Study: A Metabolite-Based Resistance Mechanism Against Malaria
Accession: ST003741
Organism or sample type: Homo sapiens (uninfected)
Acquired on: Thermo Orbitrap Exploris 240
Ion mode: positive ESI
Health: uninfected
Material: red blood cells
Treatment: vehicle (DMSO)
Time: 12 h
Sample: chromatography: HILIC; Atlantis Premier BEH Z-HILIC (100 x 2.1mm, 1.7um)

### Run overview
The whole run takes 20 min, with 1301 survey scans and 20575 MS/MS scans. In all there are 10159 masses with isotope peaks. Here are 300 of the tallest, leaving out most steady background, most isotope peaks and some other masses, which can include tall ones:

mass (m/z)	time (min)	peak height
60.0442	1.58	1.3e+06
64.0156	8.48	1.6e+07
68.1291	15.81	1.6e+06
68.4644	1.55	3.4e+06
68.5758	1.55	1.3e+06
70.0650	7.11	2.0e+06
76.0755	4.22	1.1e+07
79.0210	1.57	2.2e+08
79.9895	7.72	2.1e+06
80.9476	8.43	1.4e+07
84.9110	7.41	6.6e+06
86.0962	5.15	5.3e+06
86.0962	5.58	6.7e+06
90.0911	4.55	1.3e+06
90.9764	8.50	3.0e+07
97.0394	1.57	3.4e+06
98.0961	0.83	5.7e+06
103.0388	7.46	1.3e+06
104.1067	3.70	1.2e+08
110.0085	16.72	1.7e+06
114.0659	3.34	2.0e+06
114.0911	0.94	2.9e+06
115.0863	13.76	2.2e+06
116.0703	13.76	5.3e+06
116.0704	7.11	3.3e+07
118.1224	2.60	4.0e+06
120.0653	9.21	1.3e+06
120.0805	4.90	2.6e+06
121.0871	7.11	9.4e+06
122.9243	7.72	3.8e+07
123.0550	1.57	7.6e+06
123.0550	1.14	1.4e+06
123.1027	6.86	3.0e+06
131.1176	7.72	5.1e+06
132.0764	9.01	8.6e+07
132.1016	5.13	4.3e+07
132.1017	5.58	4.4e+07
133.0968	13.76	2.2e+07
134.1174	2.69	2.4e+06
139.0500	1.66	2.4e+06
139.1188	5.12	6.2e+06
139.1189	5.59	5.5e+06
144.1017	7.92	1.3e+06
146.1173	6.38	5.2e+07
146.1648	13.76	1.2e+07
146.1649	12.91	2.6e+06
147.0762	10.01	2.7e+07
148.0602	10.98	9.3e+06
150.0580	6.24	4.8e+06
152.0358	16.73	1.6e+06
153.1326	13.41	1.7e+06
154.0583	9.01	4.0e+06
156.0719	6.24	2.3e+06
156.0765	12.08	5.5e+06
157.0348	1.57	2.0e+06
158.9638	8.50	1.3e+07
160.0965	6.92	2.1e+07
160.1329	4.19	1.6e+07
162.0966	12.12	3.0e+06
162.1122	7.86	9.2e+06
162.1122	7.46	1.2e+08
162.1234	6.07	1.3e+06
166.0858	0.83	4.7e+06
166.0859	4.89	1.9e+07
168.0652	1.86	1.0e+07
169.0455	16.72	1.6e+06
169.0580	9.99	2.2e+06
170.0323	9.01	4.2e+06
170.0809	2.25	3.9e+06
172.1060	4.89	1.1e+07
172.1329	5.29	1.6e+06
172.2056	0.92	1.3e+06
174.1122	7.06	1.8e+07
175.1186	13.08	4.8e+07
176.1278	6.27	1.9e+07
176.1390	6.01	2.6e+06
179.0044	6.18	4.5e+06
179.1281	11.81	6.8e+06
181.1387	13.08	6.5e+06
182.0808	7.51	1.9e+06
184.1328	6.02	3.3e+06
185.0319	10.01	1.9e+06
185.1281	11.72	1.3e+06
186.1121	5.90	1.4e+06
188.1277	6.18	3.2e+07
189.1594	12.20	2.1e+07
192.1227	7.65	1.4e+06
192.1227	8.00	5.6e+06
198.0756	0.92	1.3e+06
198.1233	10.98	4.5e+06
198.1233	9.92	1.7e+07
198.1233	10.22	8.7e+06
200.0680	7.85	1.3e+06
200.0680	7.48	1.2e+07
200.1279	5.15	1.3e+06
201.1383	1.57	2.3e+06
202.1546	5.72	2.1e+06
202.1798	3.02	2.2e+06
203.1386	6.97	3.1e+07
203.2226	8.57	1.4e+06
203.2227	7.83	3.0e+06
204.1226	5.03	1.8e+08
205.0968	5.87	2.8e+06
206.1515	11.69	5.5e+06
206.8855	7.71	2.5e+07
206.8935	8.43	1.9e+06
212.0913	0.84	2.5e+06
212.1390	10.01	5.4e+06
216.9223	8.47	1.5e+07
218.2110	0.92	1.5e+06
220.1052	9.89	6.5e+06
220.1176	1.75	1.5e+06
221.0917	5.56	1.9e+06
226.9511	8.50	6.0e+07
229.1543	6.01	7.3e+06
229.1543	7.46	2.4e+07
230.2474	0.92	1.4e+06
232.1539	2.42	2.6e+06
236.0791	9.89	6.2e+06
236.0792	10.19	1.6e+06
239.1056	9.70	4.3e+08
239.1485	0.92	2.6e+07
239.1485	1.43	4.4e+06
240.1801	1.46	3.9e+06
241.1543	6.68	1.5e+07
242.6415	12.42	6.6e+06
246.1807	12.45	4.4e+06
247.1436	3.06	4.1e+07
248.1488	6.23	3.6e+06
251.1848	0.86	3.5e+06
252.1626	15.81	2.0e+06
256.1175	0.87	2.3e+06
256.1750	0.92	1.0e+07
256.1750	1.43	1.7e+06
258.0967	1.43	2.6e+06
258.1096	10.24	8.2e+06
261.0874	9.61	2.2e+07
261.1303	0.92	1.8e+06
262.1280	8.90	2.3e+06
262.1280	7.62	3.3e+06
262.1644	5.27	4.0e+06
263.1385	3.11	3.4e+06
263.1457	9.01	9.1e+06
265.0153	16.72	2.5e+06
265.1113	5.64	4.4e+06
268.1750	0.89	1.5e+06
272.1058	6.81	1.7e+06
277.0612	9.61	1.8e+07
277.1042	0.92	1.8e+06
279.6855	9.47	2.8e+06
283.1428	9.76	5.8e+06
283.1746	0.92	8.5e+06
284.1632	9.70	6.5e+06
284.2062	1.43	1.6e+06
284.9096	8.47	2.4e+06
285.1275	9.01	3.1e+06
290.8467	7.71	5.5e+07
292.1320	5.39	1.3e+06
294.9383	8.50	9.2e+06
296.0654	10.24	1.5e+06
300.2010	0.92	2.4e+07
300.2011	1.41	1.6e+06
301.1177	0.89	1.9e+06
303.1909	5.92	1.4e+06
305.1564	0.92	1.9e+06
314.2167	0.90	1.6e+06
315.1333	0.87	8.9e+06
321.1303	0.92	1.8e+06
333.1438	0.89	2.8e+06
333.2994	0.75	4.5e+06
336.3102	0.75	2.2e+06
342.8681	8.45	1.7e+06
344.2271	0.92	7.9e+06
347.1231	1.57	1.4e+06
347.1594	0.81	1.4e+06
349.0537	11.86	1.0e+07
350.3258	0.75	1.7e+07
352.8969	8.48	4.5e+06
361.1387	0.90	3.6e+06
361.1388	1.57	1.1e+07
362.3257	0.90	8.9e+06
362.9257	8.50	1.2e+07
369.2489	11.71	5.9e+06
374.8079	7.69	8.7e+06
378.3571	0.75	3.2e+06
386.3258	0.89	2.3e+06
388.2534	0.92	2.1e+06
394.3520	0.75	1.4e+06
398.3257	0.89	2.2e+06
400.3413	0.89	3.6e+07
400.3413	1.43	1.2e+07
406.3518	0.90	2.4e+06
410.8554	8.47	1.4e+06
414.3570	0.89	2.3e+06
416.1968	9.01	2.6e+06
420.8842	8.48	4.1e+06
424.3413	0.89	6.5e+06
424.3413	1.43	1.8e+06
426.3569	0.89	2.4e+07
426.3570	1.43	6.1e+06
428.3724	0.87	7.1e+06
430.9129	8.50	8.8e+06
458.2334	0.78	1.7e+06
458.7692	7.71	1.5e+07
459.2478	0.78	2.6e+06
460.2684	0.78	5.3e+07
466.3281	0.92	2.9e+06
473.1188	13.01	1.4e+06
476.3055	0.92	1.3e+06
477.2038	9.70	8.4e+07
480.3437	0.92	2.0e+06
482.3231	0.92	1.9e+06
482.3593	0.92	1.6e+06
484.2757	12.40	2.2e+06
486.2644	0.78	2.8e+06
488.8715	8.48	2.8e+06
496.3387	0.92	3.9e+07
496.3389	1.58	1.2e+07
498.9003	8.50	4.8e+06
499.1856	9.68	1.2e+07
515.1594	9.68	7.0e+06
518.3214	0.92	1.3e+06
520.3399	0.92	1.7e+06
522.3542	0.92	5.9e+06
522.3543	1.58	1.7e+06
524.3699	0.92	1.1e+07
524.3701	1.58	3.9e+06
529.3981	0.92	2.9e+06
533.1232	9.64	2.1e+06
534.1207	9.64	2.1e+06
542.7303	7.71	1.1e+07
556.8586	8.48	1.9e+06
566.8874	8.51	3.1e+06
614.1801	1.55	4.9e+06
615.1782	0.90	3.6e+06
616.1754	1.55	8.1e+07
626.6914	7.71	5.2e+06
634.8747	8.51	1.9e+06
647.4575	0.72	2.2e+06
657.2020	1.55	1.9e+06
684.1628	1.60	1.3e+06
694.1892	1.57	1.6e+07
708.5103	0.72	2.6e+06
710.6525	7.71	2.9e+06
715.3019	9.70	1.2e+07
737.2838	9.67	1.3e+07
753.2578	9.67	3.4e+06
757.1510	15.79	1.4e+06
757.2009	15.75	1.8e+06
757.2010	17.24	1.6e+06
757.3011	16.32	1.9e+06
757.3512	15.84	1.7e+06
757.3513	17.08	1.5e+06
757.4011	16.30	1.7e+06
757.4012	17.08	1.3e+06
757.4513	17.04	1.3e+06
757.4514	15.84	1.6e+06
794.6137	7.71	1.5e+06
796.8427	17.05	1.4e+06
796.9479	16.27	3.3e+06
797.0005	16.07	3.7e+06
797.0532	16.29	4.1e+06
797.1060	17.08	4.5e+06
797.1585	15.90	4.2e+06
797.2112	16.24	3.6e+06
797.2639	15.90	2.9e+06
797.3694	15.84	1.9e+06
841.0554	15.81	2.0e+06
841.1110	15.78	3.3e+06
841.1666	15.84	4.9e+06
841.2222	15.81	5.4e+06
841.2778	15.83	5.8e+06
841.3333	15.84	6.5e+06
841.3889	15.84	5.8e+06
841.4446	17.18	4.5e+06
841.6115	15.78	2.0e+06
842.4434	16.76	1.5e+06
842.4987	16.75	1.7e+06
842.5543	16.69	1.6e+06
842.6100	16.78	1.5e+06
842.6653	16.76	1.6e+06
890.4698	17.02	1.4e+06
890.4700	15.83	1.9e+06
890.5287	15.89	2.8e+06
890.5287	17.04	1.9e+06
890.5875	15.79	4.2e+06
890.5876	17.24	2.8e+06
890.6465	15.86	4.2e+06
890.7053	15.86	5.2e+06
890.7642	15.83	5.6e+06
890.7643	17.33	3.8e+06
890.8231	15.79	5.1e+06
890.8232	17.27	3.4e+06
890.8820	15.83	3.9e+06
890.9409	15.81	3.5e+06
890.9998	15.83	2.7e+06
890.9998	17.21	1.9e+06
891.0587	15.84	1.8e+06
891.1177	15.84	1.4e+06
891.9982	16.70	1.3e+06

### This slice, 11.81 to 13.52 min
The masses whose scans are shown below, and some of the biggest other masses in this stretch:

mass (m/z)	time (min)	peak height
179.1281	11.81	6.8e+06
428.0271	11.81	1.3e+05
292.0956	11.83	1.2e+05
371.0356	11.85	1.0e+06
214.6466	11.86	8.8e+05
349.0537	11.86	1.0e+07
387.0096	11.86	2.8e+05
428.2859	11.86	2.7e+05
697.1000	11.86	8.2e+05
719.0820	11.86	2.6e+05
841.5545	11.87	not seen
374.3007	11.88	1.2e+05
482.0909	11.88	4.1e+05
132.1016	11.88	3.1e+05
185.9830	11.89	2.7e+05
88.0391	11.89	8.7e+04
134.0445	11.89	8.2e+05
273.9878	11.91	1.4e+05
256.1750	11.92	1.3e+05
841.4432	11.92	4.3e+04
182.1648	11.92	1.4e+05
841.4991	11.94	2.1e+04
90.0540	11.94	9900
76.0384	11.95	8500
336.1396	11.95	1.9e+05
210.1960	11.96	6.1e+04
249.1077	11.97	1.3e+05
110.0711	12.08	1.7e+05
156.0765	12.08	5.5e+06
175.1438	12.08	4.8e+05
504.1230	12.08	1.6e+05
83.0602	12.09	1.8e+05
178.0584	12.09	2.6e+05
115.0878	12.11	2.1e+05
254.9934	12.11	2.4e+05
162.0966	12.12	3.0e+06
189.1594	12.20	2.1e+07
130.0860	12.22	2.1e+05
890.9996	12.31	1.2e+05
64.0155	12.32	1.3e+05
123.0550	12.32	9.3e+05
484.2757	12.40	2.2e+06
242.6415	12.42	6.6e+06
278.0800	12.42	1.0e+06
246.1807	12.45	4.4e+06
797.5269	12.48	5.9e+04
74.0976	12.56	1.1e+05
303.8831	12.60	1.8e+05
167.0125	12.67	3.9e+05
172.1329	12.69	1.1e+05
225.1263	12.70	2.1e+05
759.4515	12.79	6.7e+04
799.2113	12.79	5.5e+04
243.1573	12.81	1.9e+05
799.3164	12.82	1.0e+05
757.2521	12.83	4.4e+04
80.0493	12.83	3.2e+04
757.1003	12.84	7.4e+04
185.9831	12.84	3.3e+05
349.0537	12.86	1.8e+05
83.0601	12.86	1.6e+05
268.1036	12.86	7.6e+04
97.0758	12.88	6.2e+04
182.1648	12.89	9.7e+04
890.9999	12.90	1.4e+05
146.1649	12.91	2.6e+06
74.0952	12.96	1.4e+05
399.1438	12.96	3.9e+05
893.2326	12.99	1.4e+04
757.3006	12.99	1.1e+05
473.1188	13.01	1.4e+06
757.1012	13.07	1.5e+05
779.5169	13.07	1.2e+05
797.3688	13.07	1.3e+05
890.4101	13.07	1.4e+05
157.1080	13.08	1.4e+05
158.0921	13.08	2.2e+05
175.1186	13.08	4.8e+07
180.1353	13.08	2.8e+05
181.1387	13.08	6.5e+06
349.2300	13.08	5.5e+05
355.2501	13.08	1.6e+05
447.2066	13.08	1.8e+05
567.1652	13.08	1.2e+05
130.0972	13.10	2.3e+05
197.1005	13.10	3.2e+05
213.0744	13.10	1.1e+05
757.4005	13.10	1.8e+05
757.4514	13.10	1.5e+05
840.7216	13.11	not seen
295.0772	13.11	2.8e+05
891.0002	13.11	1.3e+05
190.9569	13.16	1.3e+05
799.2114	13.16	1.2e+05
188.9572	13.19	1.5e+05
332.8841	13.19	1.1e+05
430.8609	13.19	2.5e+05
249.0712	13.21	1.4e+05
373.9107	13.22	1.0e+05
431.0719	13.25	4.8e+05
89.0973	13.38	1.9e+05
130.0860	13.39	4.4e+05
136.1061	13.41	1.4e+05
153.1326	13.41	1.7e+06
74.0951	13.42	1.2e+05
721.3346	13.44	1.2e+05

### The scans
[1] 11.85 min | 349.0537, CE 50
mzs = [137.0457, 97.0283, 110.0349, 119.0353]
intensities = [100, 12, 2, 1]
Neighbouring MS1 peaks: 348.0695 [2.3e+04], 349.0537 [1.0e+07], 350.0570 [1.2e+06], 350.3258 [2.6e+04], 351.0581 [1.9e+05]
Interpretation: Likely Inosine-5'-monophosphate, O=c1nc[nH]c2c1ncn2C1OC(COP(=O)(O)O)C(O)C1O (C10H13N4O8P, [M+H]+).
Candidates for C10H13N4O8P [M+H]+, with the chance of each:
- Inosine-5'-monophosphate, O=c1nc[nH]c2c1ncn2C1OC(COP(=O)(O)O)C(O)C1O: 0.88
- other: 0.12
Peak assignments:
- 97.0283 C5H5O2+
- 137.0457 C5H5N4O+ from *n1cnc2c(=O)nc[nH]c21

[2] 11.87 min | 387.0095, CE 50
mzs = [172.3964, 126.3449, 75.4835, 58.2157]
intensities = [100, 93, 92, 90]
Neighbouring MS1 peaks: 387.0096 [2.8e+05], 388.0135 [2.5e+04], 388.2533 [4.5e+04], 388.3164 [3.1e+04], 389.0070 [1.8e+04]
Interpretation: Appears at about the same time as scan 1, and together they fit one molecule, C10H13N4O8P, as [M+H]+ there and [M+K]+ here. That would make the ion C10H13KN4O8P+.

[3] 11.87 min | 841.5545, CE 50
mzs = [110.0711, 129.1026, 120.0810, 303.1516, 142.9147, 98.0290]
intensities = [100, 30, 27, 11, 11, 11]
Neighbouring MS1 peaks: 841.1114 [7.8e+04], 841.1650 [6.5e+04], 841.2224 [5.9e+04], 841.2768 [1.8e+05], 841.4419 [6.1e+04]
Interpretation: Fragments with one fitting formula: 120.0810 C8H10N+, 110.0711 C5H8N3+.

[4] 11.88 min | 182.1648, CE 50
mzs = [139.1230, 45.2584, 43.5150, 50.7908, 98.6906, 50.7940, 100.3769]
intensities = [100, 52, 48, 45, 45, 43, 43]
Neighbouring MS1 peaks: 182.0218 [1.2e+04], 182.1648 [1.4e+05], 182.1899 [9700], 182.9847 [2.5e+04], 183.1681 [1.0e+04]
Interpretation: Composition C10H20N3+; not identified further. This scan alone may not settle the call. Some main peaks are unassigned, so the spectrum may be mixed.

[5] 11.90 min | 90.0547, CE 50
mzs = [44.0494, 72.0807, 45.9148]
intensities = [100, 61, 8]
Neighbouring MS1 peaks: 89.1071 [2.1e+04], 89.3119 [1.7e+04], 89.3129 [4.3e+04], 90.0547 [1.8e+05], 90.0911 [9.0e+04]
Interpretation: Ion C3H8NO2+, likely [M+H]+ of C3H7NO2; structure open.
Candidates for C3H7NO2 [M+H]+, with the chance of each:
- Sarcosine, CNCC(=O)O: 0.14
- beta-Alanine, NCCC(=O)O: 0.03
- Alanine, CC(N)C(=O)O: 0.03
- other: 0.80
Peak assignments:
- 44.0494 C2H6N+

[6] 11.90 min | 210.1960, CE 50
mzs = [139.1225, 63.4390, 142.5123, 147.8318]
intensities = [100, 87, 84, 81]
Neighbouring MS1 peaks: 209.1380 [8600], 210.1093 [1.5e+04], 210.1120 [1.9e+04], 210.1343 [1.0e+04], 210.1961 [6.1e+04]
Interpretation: Best ion formula, uncertain: C12H24N3+. This scan alone may not settle the call. Some main peaks are unassigned, so the spectrum may be mixed.

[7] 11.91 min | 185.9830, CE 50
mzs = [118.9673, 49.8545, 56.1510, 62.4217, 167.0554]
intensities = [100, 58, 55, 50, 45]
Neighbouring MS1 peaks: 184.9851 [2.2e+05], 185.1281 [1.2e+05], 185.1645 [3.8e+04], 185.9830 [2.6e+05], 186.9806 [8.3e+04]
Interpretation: Reads as inorganic or metal-containing ion. This scan alone may not settle the call.

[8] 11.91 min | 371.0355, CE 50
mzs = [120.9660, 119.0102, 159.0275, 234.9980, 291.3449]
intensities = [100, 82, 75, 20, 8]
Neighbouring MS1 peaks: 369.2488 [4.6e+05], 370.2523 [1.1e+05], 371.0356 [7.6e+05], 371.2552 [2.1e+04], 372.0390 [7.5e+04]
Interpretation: Appears at about the same time as scan 1, and together they fit one molecule, C10H13N4O8P, as [M+H]+ there and [M+Na]+ here. Likely Inosine-5'-monophosphate, O=c1nc[nH]c2c1ncn2C1OC(COP(=O)(O)O)C(O)C1O (C10H13N4O8P, [M+Na]+). Class: Purine nucleotides.
Candidates for C10H13N4O8P [M+Na]+, with the chance of each:
- Inosine-5'-monophosphate, O=c1nc[nH]c2c1ncn2C1OC(COP(=O)(O)O)C(O)C1O: 0.74
- other: 0.26
Peak assignments:
- 119.0102 C5H4NaO2+
- 159.0275 C5H4N4NaO+

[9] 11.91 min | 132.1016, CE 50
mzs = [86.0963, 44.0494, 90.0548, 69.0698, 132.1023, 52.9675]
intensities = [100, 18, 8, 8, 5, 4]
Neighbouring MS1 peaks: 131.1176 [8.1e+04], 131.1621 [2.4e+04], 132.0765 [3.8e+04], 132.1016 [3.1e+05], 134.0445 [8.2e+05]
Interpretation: [M+H]+ of C6H13NO2; a weak lead is Leucine, CC(C)CC(N)C(=O)O or something close to it.
Candidates for C6H13NO2 [M+H]+, with the chance of each:
- Leucine, CC(C)CC(N)C(=O)O: 0.27
- Isoleucine, CCC(C)C(N)C(=O)O: 0.10
- other: 0.63
Peak assignments:
- 44.0494 C2H6N+
- 69.0698 C5H9+
- 86.0963 C5H12N+
- 90.0548 C3H8NO2+
- 132.1023 C6H14NO2+ precursor

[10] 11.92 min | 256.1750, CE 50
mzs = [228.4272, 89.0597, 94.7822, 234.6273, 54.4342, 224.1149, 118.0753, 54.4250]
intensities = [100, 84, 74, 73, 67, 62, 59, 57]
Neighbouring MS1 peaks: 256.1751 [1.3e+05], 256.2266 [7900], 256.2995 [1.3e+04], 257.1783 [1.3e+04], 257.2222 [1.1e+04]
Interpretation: Composition C10H26NO6+; not identified further. Another ion of the same compound would help confirm this. Some main peaks are unassigned, so the spectrum may be mixed.

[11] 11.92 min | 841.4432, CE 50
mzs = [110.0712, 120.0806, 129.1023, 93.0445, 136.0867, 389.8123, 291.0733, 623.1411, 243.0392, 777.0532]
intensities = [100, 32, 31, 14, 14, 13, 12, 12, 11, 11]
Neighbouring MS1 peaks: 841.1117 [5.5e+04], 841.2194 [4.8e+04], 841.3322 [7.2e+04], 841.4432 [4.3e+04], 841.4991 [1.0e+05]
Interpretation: Fragments with one fitting formula: 136.0867 C7H10N3+, 129.1023 C6H13N2O+, 120.0806 C8H10N+, 110.0712 C5H8N3+, 93.0445 C5H5N2+. The spectrum may be mixed.

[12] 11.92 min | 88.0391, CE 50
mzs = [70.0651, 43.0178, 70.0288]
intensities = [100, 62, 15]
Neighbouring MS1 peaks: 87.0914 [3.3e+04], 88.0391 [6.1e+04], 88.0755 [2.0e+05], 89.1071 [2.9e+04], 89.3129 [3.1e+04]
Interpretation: Composition C3H6NO2+; not identified further. May be an in-source fragment. The spectrum may be mixed.

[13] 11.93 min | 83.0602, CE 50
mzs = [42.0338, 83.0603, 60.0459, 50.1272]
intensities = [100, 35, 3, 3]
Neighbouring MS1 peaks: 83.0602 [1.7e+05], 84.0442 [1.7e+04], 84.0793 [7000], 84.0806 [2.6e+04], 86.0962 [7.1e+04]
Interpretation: Composition C4H7N2+; not identified further. This scan alone may not settle the call.
Peak assignments:
- 42.0338 C2H4N+
- 83.0603 C4H7N2+ precursor

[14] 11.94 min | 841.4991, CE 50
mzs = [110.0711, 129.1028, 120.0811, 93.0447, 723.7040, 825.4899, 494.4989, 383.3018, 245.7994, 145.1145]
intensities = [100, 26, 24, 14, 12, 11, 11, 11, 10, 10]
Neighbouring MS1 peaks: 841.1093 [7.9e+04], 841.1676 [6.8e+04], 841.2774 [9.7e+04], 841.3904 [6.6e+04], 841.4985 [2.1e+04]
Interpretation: Fragments with one fitting formula: 120.0811 C8H10N+, 110.0711 C5H8N3+, 93.0447 C5H5N2+. The spectrum may be mixed.

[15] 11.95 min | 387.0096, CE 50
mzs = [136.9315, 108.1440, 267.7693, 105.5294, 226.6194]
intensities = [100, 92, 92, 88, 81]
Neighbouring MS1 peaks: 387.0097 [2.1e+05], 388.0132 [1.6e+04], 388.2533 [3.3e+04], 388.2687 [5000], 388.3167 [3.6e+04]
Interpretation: Appears at about the same time as scan 1, and together they fit one molecule, C10H13N4O8P, as [M+H]+ there and [M+K]+ here. So this ion is probably C10H13KN4O8P+.

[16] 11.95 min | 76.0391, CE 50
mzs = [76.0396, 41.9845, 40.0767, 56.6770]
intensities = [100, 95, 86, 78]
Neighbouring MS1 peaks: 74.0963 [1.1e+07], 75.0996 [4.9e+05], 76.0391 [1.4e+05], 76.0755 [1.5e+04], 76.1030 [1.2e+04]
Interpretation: Best ion formula, uncertain: C2H6NO2+. This scan alone may not settle the call. Some main peaks are unassigned, so the spectrum may be mixed.

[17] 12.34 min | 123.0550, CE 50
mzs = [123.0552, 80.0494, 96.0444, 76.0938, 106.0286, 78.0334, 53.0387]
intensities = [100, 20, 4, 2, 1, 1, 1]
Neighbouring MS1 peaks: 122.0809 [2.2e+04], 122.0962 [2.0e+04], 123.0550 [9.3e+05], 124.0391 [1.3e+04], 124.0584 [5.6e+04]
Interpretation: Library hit: Nicotinamide; C6H6N2O; [M+H]+; NC(=O)c1cccnc1. Compound class: Pyridines and derivatives.
Peak assignments:
- 53.0387 C4H5+
- 78.0334 C5H4N+
- 80.0494 C5H6N+
- 96.0444 C5H6NO+
- 106.0286 C6H4NO+
- 123.0552 C6H7N2O+ precursor

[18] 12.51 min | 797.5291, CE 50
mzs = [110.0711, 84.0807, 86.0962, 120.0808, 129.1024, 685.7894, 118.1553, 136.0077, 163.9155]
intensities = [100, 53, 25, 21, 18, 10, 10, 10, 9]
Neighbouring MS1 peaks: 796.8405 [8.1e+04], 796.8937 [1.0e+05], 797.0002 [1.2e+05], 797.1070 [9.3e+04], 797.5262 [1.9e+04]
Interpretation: Fragments with one fitting formula: 129.1024 C6H13N2O+, 120.0808 C8H10N+, 110.0711 C5H8N3+, 86.0962 C5H12N+, 84.0807 C5H10N+. The spectrum may be mixed.

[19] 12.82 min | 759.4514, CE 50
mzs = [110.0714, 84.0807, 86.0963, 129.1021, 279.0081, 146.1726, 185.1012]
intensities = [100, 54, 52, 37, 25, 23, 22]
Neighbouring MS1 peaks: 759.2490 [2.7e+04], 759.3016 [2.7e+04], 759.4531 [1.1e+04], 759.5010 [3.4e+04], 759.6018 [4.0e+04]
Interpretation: Fragments with one fitting formula: 129.1021 C6H13N2O+, 110.0714 C5H8N3+, 86.0963 C5H12N+, 84.0807 C5H10N+. The spectrum may be mixed.

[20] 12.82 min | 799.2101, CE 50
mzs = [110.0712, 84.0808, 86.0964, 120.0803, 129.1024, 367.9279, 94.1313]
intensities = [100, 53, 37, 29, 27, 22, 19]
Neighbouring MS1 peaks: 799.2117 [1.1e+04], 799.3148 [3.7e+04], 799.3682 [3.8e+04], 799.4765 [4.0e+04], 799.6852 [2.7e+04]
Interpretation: Fragments with one fitting formula: 129.1024 C6H13N2O+, 120.0803 C8H10N+, 110.0712 C5H8N3+, 86.0964 C5H12N+, 84.0808 C5H10N+. The spectrum may be mixed.

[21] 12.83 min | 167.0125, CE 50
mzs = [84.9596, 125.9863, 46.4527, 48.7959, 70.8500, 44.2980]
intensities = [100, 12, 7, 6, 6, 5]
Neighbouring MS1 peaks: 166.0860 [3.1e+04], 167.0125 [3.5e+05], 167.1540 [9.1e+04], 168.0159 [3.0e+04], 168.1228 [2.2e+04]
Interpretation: Reads as inorganic or metal-containing ion. This scan alone may not settle the call.

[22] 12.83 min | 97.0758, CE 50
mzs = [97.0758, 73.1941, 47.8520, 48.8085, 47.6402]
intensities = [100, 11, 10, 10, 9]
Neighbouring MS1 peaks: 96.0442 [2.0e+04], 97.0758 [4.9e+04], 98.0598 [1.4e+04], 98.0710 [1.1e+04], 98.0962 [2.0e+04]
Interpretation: Composition C5H9N2+; not identified further. This scan alone may not settle the call.

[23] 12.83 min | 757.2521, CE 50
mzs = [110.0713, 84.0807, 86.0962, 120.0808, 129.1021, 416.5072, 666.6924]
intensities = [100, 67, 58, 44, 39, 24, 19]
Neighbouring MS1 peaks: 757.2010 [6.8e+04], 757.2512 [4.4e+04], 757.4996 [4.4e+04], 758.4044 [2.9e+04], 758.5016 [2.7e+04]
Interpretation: Fragments with one fitting formula: 129.1021 C6H13N2O+, 120.0808 C8H10N+, 110.0713 C5H8N3+, 86.0962 C5H12N+, 84.0807 C5H10N+. Tentative formulas, best first: C28H46N4O18P+, score 0.15; C39H41N4O10S+, score 0.10. The spectrum may be mixed.

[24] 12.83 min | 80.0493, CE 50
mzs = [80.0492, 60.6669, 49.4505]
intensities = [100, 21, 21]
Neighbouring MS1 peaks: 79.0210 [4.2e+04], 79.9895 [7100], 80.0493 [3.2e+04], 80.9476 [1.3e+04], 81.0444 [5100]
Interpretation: Composition C5H6N+; not identified further. May be an in-source fragment.

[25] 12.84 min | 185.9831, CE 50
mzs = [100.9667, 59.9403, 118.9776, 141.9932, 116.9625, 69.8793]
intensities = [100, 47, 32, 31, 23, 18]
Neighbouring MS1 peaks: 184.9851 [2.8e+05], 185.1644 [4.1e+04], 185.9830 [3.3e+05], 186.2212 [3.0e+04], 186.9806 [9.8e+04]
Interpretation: Reads as inorganic or metal-containing ion.

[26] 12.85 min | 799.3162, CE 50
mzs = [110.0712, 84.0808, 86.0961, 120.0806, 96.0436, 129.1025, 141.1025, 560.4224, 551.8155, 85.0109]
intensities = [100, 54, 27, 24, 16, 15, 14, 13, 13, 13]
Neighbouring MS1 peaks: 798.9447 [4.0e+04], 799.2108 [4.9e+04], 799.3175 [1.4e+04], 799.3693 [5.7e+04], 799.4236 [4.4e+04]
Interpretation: Fragments with one fitting formula: 141.1025 C7H13N2O+, 129.1025 C6H13N2O+, 120.0806 C8H10N+, 110.0712 C5H8N3+, 86.0961 C5H12N+, 84.0808 C5H10N+. The spectrum may be mixed.

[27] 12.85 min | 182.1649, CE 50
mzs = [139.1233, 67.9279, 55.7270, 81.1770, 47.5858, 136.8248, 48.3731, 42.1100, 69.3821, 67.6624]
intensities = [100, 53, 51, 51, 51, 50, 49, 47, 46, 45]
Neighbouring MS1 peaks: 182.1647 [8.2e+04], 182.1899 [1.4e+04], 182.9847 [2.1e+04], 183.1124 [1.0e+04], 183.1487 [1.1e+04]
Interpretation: Ion C10H20N3+, likely [M+H]+ of C10H19N3; structure open. Some main peaks are unassigned, so the spectrum may be mixed.

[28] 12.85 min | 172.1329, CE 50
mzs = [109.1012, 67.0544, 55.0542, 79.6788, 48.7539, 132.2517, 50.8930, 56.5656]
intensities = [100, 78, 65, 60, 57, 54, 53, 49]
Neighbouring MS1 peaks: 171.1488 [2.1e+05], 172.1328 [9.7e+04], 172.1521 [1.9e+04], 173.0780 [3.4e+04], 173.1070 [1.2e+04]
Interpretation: Composition C9H18NO2+; not identified further. Some main peaks are unassigned, so the spectrum may be mixed.

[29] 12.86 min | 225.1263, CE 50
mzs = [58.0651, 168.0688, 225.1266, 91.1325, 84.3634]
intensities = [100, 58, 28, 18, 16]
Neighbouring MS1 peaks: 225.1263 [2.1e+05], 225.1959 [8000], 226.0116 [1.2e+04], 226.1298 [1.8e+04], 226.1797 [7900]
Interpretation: Composition C8H21N2O3S+; not identified further. Class: Organic sulfonic acids and derivatives.
Peak assignments:
- 58.0651 C3H8N+
- 168.0688 C5H14NO3S+
- 225.1266 C8H21N2O3S+ precursor

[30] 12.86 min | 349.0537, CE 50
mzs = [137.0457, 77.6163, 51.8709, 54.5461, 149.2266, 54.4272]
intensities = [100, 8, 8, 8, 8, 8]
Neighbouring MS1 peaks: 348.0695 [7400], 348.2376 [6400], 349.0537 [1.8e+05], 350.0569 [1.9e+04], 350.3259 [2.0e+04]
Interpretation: Tentatively Inosine-5'-monophosphate, O=c1nc[nH]c2c1ncn2C1OC(COP(=O)(O)O)C(O)C1O (C10H13N4O8P, [M+H]+). This scan alone may not settle the call.
Candidates for C10H13N4O8P [M+H]+, with the chance of each:
- Inosine-5'-monophosphate, O=c1nc[nH]c2c1ncn2C1OC(COP(=O)(O)O)C(O)C1O: 0.56
- Inosine 2'-phosphate, O=c1nc[nH]c2c1ncn2C1OC(CO)C(O)C1OP(=O)(O)O: 0.06
- inosine 3'-monophosphate, O=P(O)(O)OC1C(CO)OC(n2cnc3c(O)ncnc32)C1O: 0.05
- other: 0.33
Peak assignments:
- 137.0457 C5H5N4O+

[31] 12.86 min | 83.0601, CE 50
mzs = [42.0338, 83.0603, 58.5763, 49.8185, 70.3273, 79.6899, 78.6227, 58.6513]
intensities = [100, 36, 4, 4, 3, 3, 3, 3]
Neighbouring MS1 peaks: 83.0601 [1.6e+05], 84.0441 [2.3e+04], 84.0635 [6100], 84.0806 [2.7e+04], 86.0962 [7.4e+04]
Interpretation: Composition C4H7N2+; not identified further. This scan alone may not settle the call.
Peak assignments:
- 42.0338 C2H4N+
- 83.0603 C4H7N2+ precursor

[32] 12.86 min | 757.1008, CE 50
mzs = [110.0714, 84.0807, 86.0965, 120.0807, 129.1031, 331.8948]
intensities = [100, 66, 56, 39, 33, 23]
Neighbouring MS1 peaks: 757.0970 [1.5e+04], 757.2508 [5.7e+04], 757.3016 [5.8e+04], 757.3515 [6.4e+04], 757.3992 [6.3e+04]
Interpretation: Fragments with one fitting formula: 120.0807 C8H10N+, 110.0714 C5H8N3+, 86.0965 C5H12N+, 84.0807 C5H10N+. The spectrum may be mixed.

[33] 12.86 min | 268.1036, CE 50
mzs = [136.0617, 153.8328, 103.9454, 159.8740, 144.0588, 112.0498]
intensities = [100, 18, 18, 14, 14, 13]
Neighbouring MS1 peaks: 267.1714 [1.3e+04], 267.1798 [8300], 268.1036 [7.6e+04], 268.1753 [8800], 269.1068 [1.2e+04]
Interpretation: Best ion formula, uncertain: C10H14N5O4+.
Candidates for C10H13N5O4 [M+H]+, with the chance of each:
- 2-(hydroxymethyl)-5-(2-imino-1H-purin-9-yl)oxolane-3,4-diol, N=c1nc2c(c[nH]1)ncn2C1OC(CO)C(O)C1O: 0.06
- 2-(6-aminopurin-9-yl)oxane-3,4,5-triol, Nc1ncnc2c1ncn2C1OCC(O)C(O)C1O: 0.04
- Adenosine, Nc1ncnc2c1ncn2C1OC(CO)C(O)C1O: 0.04
- COC(=O)C(O)CC(O)n1cnc2c(N)ncnc21 (in silico): 0.03
- other: 0.83
Peak assignments:
- 112.0498 C4H6N3O+
- 136.0617 C5H6N5+

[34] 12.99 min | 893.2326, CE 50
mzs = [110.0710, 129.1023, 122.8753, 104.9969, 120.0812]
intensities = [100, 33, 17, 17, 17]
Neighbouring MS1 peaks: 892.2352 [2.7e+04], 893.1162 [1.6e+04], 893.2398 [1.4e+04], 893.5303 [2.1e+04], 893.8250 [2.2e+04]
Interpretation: Fragments with one fitting formula: 129.1023 C6H13N2O+, 110.0710 C5H8N3+. The spectrum may be mixed.

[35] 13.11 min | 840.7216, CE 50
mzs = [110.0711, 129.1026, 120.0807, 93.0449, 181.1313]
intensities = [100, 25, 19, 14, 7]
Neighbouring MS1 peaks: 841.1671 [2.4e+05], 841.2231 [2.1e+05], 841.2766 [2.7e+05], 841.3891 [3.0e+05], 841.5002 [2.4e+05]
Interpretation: Fragments with one fitting formula: 120.0807 C8H10N+, 110.0711 C5H8N3+, 93.0449 C5H5N2+.

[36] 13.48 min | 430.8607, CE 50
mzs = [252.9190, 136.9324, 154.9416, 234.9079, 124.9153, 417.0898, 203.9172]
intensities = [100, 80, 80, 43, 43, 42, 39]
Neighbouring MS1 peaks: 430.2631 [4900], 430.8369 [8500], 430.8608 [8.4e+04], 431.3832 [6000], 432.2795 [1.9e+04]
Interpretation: Reads as inorganic or metal-containing ion.

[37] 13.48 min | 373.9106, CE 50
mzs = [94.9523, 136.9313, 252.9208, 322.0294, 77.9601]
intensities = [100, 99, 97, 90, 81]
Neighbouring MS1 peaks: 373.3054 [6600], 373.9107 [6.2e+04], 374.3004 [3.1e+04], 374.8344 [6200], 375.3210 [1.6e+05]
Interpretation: Reads as inorganic or metal-containing ion.

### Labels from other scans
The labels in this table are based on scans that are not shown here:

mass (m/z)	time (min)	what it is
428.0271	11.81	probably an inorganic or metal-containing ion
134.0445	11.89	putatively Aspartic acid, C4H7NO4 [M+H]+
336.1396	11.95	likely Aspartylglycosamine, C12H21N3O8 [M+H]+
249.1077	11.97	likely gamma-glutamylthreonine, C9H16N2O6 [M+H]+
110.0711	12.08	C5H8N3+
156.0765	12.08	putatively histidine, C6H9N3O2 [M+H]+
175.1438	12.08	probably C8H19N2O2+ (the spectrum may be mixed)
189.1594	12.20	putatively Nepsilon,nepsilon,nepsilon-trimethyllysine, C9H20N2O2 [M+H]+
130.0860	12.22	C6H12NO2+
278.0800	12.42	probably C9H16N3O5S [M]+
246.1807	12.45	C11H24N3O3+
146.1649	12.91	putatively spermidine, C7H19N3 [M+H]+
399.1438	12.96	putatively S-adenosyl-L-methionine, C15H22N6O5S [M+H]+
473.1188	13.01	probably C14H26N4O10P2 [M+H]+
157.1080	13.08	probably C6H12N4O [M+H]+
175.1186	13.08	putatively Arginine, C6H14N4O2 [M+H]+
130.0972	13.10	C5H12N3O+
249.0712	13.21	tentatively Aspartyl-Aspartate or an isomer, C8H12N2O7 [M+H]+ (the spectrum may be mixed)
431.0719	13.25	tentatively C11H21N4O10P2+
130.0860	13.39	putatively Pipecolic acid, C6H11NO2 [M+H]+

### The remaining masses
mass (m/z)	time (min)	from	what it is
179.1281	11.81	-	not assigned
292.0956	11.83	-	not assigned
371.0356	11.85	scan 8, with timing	probably [M+Na]+ of the molecule that gives 349.0537 (likely Inosine-5'-monophosphate)
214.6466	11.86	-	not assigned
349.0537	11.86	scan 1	likely Inosine-5'-monophosphate, C10H13N4O8P [M+H]+
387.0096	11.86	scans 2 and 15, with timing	probably [M+K]+ of the molecule that gives 349.0537 (likely Inosine-5'-monophosphate)
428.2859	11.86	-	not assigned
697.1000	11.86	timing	probably [2M+H]+ of the molecule that gives 349.0537 (likely Inosine-5'-monophosphate)
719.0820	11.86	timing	probably [2M+Na]+ of the molecule that gives 349.0537 (likely Inosine-5'-monophosphate)
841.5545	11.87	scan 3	not assigned
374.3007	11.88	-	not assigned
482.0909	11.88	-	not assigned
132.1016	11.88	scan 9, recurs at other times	tentatively Leucine or an isomer, C6H13NO2 [M+H]+ (perhaps background, or a peak's tail)
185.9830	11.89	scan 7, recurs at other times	probably an inorganic or metal-containing ion (perhaps background, or a peak's tail)
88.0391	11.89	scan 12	probably C3H6NO2+ (the spectrum may be mixed)
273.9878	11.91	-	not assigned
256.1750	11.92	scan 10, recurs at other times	probably C10H26NO6+ (the spectrum may be mixed) (perhaps background, or a peak's tail)
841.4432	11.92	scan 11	not assigned
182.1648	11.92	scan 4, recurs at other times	probably C10H20N3+ (the spectrum may be mixed) (perhaps background, or a peak's tail)
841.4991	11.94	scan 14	not assigned
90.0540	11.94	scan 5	probably C3H7NO2 [M+H]+
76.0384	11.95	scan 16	tentatively C2H6NO2+ (the spectrum may be mixed)
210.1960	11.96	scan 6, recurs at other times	tentatively C12H24N3+ (the spectrum may be mixed) (perhaps background, or a peak's tail)
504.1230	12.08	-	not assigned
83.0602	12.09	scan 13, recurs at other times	probably C4H7N2+ (perhaps background, or a peak's tail)
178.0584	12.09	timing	probably [M+Na]+ of the molecule that gives 156.0765 (putatively histidine)
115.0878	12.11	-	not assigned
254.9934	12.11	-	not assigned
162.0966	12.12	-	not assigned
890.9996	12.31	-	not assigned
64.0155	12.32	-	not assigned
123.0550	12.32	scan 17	putatively Nicotinamide, C6H6N2O [M+H]+
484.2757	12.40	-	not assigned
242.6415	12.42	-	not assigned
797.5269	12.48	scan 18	not assigned
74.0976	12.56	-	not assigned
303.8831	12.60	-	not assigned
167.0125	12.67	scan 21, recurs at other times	probably an inorganic or metal-containing ion (perhaps background, or a peak's tail)
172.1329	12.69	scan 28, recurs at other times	probably C9H18NO2+ (the spectrum may be mixed) (perhaps background, or a peak's tail)
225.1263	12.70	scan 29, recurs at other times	C8H21N2O3S+ (perhaps background, or a peak's tail)
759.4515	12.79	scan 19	not assigned
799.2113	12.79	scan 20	not assigned
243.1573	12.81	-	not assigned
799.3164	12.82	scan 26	not assigned
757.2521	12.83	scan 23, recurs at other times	not assigned (perhaps background, or a peak's tail)
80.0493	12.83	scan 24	probably C5H6N+
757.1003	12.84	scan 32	not assigned
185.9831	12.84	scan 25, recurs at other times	probably an inorganic or metal-containing ion (perhaps background, or a peak's tail)
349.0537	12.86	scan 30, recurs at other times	tentatively Inosine-5'-monophosphate, C10H13N4O8P [M+H]+ (perhaps background, or a peak's tail)
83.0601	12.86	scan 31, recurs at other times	probably C4H7N2+ (perhaps background, or a peak's tail)
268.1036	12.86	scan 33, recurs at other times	tentatively C10H14N5O4+ (perhaps background, or a peak's tail)
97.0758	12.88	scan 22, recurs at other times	probably C5H9N2+ (perhaps background, or a peak's tail)
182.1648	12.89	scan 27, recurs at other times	probably C10H19N3 [M+H]+ (the spectrum may be mixed) (perhaps background, or a peak's tail)
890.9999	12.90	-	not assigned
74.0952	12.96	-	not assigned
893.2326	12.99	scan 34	not assigned
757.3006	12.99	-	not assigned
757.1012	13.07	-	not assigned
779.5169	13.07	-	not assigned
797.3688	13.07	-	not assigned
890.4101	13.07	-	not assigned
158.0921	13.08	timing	probably [M+H-NH3]+ of the molecule that gives 175.1186 (putatively Arginine)
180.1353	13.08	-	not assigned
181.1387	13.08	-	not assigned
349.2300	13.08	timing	probably [2M+H]+ of the molecule that gives 175.1186 (putatively Arginine)
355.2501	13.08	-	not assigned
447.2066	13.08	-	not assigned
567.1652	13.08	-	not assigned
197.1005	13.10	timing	probably [M+Na]+ of the molecule that gives 175.1186 (putatively Arginine)
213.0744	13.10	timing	probably [M+K]+ of the molecule that gives 175.1186 (putatively Arginine)
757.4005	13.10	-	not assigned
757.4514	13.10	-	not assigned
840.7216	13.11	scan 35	not assigned
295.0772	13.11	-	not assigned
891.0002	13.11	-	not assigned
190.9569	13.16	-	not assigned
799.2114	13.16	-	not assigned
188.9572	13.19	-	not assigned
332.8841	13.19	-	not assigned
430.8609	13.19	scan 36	probably an inorganic or metal-containing ion
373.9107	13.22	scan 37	probably an inorganic or metal-containing ion
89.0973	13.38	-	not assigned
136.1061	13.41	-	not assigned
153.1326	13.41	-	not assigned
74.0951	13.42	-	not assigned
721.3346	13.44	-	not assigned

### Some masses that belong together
- At 11.86 min, 5 masses probably come from one molecule, likely Inosine-5'-monophosphate (C10H13N4O8P): 349.0537 [M+H]+, 371.0356 [M+Na]+, 387.0096 [M+K]+, 697.1000 [2M+H]+ and 719.0820 [2M+Na]+.
- At 12.08 min, 2 masses probably come from one molecule, putatively histidine (C6H9N3O2): 156.0765 [M+H]+ and 178.0584 [M+Na]+.
- At 13.08 min, 5 masses probably come from one molecule, putatively Arginine (C6H14N4O2): 175.1186 [M+H]+, 197.1005 [M+Na]+, 213.0744 [M+K]+, 349.2300 [2M+H]+ and 158.0921 [M+H-NH3]+.